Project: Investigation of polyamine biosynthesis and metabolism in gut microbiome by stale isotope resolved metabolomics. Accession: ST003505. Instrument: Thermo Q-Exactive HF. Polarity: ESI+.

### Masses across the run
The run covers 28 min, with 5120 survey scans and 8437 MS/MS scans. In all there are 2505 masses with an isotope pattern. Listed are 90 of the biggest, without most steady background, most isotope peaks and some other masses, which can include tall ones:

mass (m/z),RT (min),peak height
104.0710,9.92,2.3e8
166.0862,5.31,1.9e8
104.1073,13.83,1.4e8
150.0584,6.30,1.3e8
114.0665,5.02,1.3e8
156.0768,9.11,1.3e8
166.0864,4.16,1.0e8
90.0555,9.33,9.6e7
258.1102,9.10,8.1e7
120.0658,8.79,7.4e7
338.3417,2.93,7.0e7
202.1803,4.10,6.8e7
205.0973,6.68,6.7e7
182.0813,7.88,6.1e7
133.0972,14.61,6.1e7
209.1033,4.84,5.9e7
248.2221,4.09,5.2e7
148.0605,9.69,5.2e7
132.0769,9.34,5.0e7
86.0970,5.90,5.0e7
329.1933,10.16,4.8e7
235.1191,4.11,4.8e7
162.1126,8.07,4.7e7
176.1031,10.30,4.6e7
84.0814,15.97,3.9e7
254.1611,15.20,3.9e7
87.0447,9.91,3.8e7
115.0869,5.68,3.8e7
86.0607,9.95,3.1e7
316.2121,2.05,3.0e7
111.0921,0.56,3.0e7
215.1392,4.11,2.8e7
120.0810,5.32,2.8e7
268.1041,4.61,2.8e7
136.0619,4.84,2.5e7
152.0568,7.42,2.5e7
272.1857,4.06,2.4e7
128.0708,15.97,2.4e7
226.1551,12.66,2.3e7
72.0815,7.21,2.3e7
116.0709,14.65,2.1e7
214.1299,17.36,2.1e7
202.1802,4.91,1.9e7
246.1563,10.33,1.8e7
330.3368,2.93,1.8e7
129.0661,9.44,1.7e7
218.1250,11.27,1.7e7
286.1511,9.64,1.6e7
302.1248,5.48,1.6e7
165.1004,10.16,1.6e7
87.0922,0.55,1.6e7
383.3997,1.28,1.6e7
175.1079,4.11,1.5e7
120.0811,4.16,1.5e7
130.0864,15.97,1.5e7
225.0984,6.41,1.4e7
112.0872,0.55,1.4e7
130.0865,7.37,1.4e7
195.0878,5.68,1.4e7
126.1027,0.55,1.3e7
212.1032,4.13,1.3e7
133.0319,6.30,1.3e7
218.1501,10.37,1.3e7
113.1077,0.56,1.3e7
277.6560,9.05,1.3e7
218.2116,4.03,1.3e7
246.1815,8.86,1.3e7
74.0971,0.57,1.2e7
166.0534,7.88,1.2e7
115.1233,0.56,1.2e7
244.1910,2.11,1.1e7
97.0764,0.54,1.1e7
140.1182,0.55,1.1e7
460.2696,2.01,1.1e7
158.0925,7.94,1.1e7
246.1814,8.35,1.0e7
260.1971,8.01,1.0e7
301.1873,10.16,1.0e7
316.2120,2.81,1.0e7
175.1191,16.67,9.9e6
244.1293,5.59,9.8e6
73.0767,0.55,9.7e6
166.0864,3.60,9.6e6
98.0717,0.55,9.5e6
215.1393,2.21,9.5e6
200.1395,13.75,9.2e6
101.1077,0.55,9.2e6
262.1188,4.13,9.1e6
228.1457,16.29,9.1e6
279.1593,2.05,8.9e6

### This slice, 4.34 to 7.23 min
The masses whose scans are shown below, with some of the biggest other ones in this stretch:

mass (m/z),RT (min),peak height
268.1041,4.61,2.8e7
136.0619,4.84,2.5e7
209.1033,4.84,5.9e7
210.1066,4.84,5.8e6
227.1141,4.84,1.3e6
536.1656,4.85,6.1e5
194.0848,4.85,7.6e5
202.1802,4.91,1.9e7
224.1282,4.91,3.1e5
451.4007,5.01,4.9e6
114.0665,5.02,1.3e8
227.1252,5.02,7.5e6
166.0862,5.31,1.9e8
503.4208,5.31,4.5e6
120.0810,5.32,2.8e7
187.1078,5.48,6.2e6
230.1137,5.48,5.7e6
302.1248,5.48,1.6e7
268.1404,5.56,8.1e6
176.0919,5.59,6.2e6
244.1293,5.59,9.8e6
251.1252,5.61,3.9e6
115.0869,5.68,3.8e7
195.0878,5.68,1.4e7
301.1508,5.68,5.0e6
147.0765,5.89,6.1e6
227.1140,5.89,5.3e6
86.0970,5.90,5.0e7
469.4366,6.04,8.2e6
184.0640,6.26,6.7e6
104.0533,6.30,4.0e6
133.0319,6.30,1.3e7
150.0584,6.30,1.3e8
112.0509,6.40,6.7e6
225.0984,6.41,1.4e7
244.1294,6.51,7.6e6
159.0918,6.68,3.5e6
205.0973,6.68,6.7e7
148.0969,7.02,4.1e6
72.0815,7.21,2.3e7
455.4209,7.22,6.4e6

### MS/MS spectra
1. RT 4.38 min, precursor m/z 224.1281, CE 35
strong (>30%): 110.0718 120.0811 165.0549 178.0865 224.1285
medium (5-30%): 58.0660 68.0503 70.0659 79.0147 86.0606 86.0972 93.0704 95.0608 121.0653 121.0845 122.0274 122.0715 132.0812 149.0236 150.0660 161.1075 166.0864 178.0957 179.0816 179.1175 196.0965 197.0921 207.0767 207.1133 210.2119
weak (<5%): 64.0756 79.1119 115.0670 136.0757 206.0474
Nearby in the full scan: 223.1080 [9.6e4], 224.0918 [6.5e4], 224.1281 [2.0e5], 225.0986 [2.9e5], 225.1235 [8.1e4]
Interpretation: Tentative composition C12H18NO3+.
Peak assignments:
- 58.0660 = C3H8N+
- 68.0503 = C4H6N+
- 70.0659 = C4H8N+
- 86.0606 = C4H8NO+
- 86.0972 = C5H12N+
- 93.0704 = C7H9+
- 120.0811 = C8H10N+
- 121.0653 = C8H9O+
- 132.0812 = C9H10N+ (loss of C3H8O3)
- 136.0757 = C8H10NO+ (loss of C4H8O2)
- 165.0549 = C9H9O3+ (loss of C3H9N)
- 166.0864 = C9H12NO2+ (loss of C3H6O)
- 178.0865 = C10H12NO2+ (loss of C2H6O)
- 224.1285 = C12H18NO3+ precursor

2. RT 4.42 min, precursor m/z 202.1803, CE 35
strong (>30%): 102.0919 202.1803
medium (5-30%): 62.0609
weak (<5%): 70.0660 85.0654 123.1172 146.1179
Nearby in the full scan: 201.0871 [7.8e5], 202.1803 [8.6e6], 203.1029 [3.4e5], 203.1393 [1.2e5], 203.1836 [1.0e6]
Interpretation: Likely 4-Hydroxy-1-(2-hydroxyethyl)-2,2,6,6-tetramethylpiperidine, CC1(C)CC(O)CC(C)(C)N1CCO (C11H23NO2, [M+H]+).
Peak assignments:
- 62.0609 = C2H8NO+
- 85.0654 = C5H9O+
- 102.0919 = C5H12NO+
- 123.1172 = C9H15+
- 146.1179 = C7H16NO2+ (loss of C4H8)
- 202.1803 = C11H24NO2+ precursor
Ranked candidates for C11H23NO2 [M+H]+:
- 4-Hydroxy-1-(2-hydroxyethyl)-2,2,6,6-tetramethylpiperidine, CC1(C)CC(O)CC(C)(C)N1CCO: 0.78
- 1-(2-hydroxyethyl)-2,2,5,6-tetramethylpiperidin-4-ol, CC1C(O)CC(C)(C)N(CCO)C1C: 0.04
- 1-(2-hydroxyethyl)-2,2,5,5-tetramethylpiperidin-4-ol, CC1(C)CN(CCO)C(C)(C)CC1O: 0.04
- other: 0.14

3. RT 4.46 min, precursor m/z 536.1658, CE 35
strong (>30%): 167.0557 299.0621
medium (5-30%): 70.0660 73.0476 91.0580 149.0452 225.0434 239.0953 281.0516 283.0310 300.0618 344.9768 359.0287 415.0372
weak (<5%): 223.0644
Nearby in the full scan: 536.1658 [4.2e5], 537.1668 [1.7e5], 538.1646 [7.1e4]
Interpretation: Low-mass fragments fit 149.0452 C5H9O5+, 70.0660 C4H8N+. No formula scored well. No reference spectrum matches.

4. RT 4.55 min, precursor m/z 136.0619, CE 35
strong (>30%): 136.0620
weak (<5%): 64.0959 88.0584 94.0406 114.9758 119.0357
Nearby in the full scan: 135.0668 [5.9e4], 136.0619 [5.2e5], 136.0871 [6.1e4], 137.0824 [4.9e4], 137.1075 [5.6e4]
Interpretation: Ion formula C5H6N5+; adduct and structure open.
Peak assignments:
- 94.0406 = C4H4N3+ (loss of CH2N2)
- 119.0357 = C5H3N4+ (loss of NH3)
- 136.0620 = C5H6N5+ precursor

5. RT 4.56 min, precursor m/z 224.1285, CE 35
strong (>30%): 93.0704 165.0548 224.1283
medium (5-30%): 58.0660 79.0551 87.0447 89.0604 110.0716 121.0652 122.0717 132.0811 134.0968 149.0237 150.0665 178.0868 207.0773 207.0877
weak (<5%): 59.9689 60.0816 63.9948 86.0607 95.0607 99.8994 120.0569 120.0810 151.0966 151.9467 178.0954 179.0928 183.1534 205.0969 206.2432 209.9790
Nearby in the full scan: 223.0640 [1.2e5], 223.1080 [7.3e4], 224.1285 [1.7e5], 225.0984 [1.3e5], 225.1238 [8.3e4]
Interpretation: Tentative composition C12H18NO3+.
Peak assignments:
- 58.0660 = C3H8N+
- 60.0816 = C3H10N+
- 79.0551 = C6H7+
- 86.0607 = C4H8NO+
- 87.0447 = C4H7O2+
- 93.0704 = C7H9+
- 120.0810 = C8H10N+
- 121.0652 = C8H9O+
- 132.0811 = C9H10N+ (loss of C3H8O3)
- 134.0968 = C9H12N+ (loss of C3H6O3)
- 165.0548 = C9H9O3+ (loss of C3H9N)
- 178.0868 = C10H12NO2+ (loss of C2H6O)
- 224.1283 = C12H18NO3+ precursor

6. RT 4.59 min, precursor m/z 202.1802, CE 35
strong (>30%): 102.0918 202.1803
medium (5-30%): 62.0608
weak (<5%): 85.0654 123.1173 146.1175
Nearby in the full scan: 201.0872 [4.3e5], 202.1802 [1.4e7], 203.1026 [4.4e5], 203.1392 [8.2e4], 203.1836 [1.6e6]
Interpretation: Putatively 4-Hydroxy-1-(2-hydroxyethyl)-2,2,6,6-tetramethylpiperidine (C11H23NO2, [M+H]+): CC1(C)CC(O)CC(C)(C)N1CCO Isomers are not excluded.
Peak assignments:
- 62.0608 = C2H8NO+
- 85.0654 = C5H9O+
- 102.0918 = C5H12NO+
- 123.1173 = C9H15+
- 146.1175 = C7H16NO2+ (loss of C4H8)
- 202.1803 = C11H24NO2+ precursor

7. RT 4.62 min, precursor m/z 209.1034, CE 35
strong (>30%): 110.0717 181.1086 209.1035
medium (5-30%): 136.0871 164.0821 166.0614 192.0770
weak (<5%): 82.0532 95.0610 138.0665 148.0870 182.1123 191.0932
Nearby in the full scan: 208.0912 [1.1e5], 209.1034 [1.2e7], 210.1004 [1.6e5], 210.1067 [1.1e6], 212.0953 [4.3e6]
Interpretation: Ion formula C9H13N4O2+; adduct and structure open.
Peak assignments:
- 110.0717 = C5H8N3+ (loss of C4H5NO2)
- 136.0871 = C7H10N3+ (loss of C2H3NO2)
- 138.0665 = C6H8N3O+ (loss of C3H5NO)
- 164.0821 = C8H10N3O+ (loss of CH3NO)
- 166.0614 = C7H8N3O2+ (loss of C2H5N)
- 181.1086 = C8H13N4O+ (loss of CO)
- 191.0932 = C9H11N4O+ (loss of H2O)
- 192.0770 = C9H10N3O2+ (loss of NH3)
- 209.1035 = C9H13N4O2+ precursor

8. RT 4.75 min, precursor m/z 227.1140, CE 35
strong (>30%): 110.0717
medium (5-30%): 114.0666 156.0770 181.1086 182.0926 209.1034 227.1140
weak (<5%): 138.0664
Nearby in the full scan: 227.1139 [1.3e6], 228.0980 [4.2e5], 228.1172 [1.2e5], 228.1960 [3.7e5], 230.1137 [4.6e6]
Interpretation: Likely formula C9H14N4O3 ([M+H]+, ion C9H15N4O3+). Likely class: Carboxylic acids and derivatives.
Peak assignments:
- 110.0717 = C5H8N3+
- 114.0666 = C4H8N3O+
- 156.0770 = C6H10N3O2+ (loss of C3H5NO)
- 181.1086 = C8H13N4O+ (loss of CH2O2)
- 182.0926 = C8H12N3O2+ (loss of CH3NO)
- 209.1034 = C9H13N4O2+ (loss of H2O)
- 227.1140 = C9H15N4O3+ precursor
Ranked candidates for C9H14N4O3 [M+H]+:
- Alanylhistidine, CC(N)C(=O)NC(Cc1cnc[nH]1)C(=O)O: 0.26
- CC(NC(=O)C(N)Cc1cnc[nH]1)C(=O)O: 0.04
- Carnosine, NCCC(=O)NC(Cc1cnc[nH]1)C(=O)O: 0.03
- other: 0.67

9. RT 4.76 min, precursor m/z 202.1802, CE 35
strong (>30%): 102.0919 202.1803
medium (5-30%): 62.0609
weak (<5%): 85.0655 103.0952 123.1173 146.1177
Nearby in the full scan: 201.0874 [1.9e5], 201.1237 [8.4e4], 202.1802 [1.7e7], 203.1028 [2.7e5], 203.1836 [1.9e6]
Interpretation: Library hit: 4-Hydroxy-1-(2-hydroxyethyl)-2,2,6,6-tetramethylpiperidine; C11H23NO2; [M+H]+; CC1(C)CC(O)CC(C)(C)N1CCO. No standard was run, so an isomer is possible.
Peak assignments:
- 62.0609 = C2H8NO+
- 85.0655 = C5H9O+
- 102.0919 = C5H12NO+
- 123.1173 = C9H15+
- 146.1177 = C7H16NO2+ (loss of C4H8)
- 202.1803 = C11H24NO2+ precursor

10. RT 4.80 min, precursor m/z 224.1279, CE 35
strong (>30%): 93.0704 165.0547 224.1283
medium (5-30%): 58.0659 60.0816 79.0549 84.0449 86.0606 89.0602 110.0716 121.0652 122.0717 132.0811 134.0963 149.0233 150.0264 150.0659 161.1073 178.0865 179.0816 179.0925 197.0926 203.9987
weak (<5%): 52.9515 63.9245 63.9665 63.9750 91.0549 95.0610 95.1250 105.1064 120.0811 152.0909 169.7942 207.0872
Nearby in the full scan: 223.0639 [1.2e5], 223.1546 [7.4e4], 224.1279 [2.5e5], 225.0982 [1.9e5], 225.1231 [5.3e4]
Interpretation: Tentative composition C12H18NO3+.
Peak assignments:
- 58.0659 = C3H8N+
- 60.0816 = C3H10N+
- 79.0549 = C6H7+
- 84.0449 = C4H6NO+
- 86.0606 = C4H8NO+
- 91.0549 = C7H7+
- 93.0704 = C7H9+
- 120.0811 = C8H10N+
- 121.0652 = C8H9O+
- 132.0811 = C9H10N+ (loss of C3H8O3)
- 134.0963 = C9H12N+ (loss of C3H6O3)
- 165.0547 = C9H9O3+ (loss of C3H9N)
- 178.0865 = C10H12NO2+ (loss of C2H6O)
- 224.1283 = C12H18NO3+ precursor

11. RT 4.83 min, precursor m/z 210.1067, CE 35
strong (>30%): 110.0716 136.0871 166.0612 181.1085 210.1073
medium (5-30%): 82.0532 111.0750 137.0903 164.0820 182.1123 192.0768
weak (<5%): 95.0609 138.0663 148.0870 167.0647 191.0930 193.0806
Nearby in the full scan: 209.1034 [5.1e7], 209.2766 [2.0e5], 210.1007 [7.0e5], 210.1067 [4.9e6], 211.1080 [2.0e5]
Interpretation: Likely formula C9H12N4O2 ([M+H]+, ion C9H13N4O2+). The selected precursor is its M+1 isotope peak.

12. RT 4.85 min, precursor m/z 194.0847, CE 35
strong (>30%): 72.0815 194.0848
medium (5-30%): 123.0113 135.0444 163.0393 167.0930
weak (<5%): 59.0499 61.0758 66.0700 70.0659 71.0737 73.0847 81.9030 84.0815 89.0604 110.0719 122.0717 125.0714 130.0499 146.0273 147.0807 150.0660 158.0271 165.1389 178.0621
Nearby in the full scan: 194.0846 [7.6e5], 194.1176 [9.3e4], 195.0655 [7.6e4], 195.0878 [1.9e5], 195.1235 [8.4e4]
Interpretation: Low-mass fragments fit 72.0815 C4H10N+, 59.0499 C3H7O+. No formula scored well. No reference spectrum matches.

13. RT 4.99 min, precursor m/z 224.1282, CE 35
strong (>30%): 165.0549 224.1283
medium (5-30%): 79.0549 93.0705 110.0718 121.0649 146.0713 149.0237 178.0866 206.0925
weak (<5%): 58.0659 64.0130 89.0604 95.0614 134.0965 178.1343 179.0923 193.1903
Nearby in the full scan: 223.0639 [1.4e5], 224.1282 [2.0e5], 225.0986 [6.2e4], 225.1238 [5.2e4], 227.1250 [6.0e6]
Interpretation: Tentative composition C12H18NO3+.
Peak assignments:
- 58.0659 = C3H8N+
- 79.0549 = C6H7+
- 93.0705 = C7H9+
- 121.0649 = C8H9O+
- 134.0965 = C9H12N+ (loss of C3H6O3)
- 165.0549 = C9H9O3+ (loss of C3H9N)
- 178.0866 = C10H12NO2+ (loss of C2H6O)
- 224.1283 = C12H18NO3+ precursor

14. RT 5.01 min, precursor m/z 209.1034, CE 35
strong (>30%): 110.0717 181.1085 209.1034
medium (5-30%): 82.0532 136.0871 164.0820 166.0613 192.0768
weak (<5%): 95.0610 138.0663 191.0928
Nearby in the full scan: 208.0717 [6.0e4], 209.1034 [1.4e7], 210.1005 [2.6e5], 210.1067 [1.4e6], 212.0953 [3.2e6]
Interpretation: Likely formula C9H12N4O2 ([M+H]+, ion C9H13N4O2+).
Peak assignments:
- 110.0717 = C5H8N3+ (loss of C4H5NO2)
- 136.0871 = C7H10N3+ (loss of C2H3NO2)
- 164.0820 = C8H10N3O+ (loss of CH3NO)
- 166.0613 = C7H8N3O2+ (loss of C2H5N)
- 181.1085 = C8H13N4O+ (loss of CO)
- 192.0768 = C9H10N3O2+ (loss of NH3)
- 209.1034 = C9H13N4O2+ precursor
Ranked candidates:
- 3-(1H-imidazol-5-ylmethyl)-6-methylpiperazine-2,5-dione, CC1NC(=O)C(Cc2cnc[nH]2)NC1=O as [M+H]+ (in silico): 0.10
- Alanylhistidine, CC(N)C(=O)NC(Cc1cnc[nH]1)C(=O)O as [M+H-H2O]+: 0.06
- 3-(1H-imidazol-5-ylmethyl)-1-methylpiperazine-2,5-dione, CN1CC(=O)NC(Cc2cnc[nH]2)C1=O as [M+H]+: 0.03
- other: 0.81

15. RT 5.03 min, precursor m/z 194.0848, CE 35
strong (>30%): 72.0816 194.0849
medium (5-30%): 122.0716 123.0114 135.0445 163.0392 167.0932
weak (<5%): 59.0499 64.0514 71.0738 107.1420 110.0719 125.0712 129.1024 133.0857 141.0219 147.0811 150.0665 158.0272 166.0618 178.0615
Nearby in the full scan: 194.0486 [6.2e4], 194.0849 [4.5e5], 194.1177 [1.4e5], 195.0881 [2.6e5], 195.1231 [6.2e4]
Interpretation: Low-mass fragments fit 72.0816 C4H10N+, 59.0499 C3H7O+. No formula scored well. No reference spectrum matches.

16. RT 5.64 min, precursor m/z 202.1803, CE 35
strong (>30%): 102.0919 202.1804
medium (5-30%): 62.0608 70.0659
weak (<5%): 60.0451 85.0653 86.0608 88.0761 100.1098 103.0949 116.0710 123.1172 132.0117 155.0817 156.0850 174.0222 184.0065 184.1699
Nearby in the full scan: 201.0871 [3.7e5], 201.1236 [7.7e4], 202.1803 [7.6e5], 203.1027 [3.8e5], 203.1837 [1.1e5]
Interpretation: Likely formula C11H23NO2 ([M+H]+, ion C11H24NO2+).
Peak assignments:
- 62.0608 = C2H8NO+
- 70.0659 = C4H8N+
- 85.0653 = C5H9O+
- 86.0608 = C4H8NO+
- 102.0919 = C5H12NO+
- 116.0710 = C5H10NO2+ (loss of C6H14)
- 123.1172 = C9H15+
- 202.1804 = C11H24NO2+ precursor
Ranked candidates for C11H23NO2 [M+H]+:
- 4-Hydroxy-1-(2-hydroxyethyl)-2,2,6,6-tetramethylpiperidine, CC1(C)CC(O)CC(C)(C)N1CCO: 0.49
- 1-hydroxy-2,2,6-trimethyl-6-propylpiperidin-4-ol, CCCC1(C)CC(O)CC(C)(C)N1O: 0.08
- 1-(2-hydroxyethyl)-2,2,5,5-tetramethylpiperidin-4-ol, CC1(C)CN(CCO)C(C)(C)CC1O: 0.08
- 1-(2-hydroxyethyl)-2,2,5,6-tetramethylpiperidin-4-ol, CC1C(O)CC(C)(C)N(CCO)C1C: 0.05
- 1-(1-hydroxyethyl)-2,2,6,6-tetramethylpiperidin-4-ol, CC(O)N1C(C)(C)CC(O)CC1(C)C: 0.04
- other: 0.26

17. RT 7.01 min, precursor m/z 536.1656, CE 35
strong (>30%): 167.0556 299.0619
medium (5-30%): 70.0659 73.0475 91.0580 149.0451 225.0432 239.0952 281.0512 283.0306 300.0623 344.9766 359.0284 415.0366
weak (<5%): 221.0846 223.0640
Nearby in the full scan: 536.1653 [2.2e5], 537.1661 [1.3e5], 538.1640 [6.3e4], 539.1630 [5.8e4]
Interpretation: Low-mass fragments fit 149.0451 C5H9O5+, 70.0659 C4H8N+. No formula scored well. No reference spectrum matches.

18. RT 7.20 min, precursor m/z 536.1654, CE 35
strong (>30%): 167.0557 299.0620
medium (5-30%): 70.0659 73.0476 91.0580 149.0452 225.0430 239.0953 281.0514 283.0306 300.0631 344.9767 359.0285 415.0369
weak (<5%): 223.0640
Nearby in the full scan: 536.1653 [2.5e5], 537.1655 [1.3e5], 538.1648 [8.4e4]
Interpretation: Low-mass fragments fit 149.0452 C5H9O5+, 70.0659 C4H8N+. No formula scored well. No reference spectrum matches.

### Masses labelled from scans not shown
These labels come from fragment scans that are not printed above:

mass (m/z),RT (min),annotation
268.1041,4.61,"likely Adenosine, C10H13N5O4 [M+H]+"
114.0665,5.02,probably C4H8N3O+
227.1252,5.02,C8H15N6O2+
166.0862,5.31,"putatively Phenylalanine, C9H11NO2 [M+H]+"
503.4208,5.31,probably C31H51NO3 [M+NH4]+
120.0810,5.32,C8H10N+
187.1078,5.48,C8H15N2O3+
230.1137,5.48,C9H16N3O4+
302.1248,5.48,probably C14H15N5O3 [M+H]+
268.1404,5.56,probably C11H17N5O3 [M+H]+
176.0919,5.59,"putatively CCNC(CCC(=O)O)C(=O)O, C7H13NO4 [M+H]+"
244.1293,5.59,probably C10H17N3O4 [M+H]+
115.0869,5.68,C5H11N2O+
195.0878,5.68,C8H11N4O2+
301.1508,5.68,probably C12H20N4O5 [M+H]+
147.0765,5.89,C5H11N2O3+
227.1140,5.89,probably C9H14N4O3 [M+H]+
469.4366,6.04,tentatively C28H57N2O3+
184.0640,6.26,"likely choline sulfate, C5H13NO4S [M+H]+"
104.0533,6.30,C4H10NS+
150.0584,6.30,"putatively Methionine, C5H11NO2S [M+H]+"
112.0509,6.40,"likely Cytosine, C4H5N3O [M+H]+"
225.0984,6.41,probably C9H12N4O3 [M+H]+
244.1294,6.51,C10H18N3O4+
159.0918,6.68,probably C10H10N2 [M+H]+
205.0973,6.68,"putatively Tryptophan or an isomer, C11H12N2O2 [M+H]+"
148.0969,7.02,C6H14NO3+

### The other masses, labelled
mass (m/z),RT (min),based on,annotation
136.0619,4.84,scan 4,C5H6N5+
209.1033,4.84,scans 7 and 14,probably C9H12N4O2 [M+H]+
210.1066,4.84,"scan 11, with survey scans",probably an isotope peak of 209.1033
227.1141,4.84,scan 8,probably C9H14N4O3 [M+H]+
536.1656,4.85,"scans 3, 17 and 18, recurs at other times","unlabelled (perhaps background, or a peak's tail)"
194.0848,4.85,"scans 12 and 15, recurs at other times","unlabelled (perhaps background, or a peak's tail)"
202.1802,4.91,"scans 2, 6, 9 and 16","likely 4-Hydroxy-1-(2-hydroxyethyl)-2,2,6,6-tetramethylpiperidine, C11H23NO2 [M+H]+, usually a lab contaminant"
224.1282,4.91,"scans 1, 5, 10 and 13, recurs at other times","tentatively C12H18NO3+ (perhaps background, or a peak's tail)"
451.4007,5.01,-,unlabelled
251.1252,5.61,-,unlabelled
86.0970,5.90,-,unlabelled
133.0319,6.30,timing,probably [M+H-NH3]+ of the molecule that gives 150.0584 (putatively Methionine)
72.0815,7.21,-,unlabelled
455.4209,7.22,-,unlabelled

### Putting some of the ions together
- At 6.30 min, 2 masses probably come from one molecule, putatively Methionine (C5H11NO2S): 150.0584 [M+H]+ and 133.0319 [M+H-NH3]+.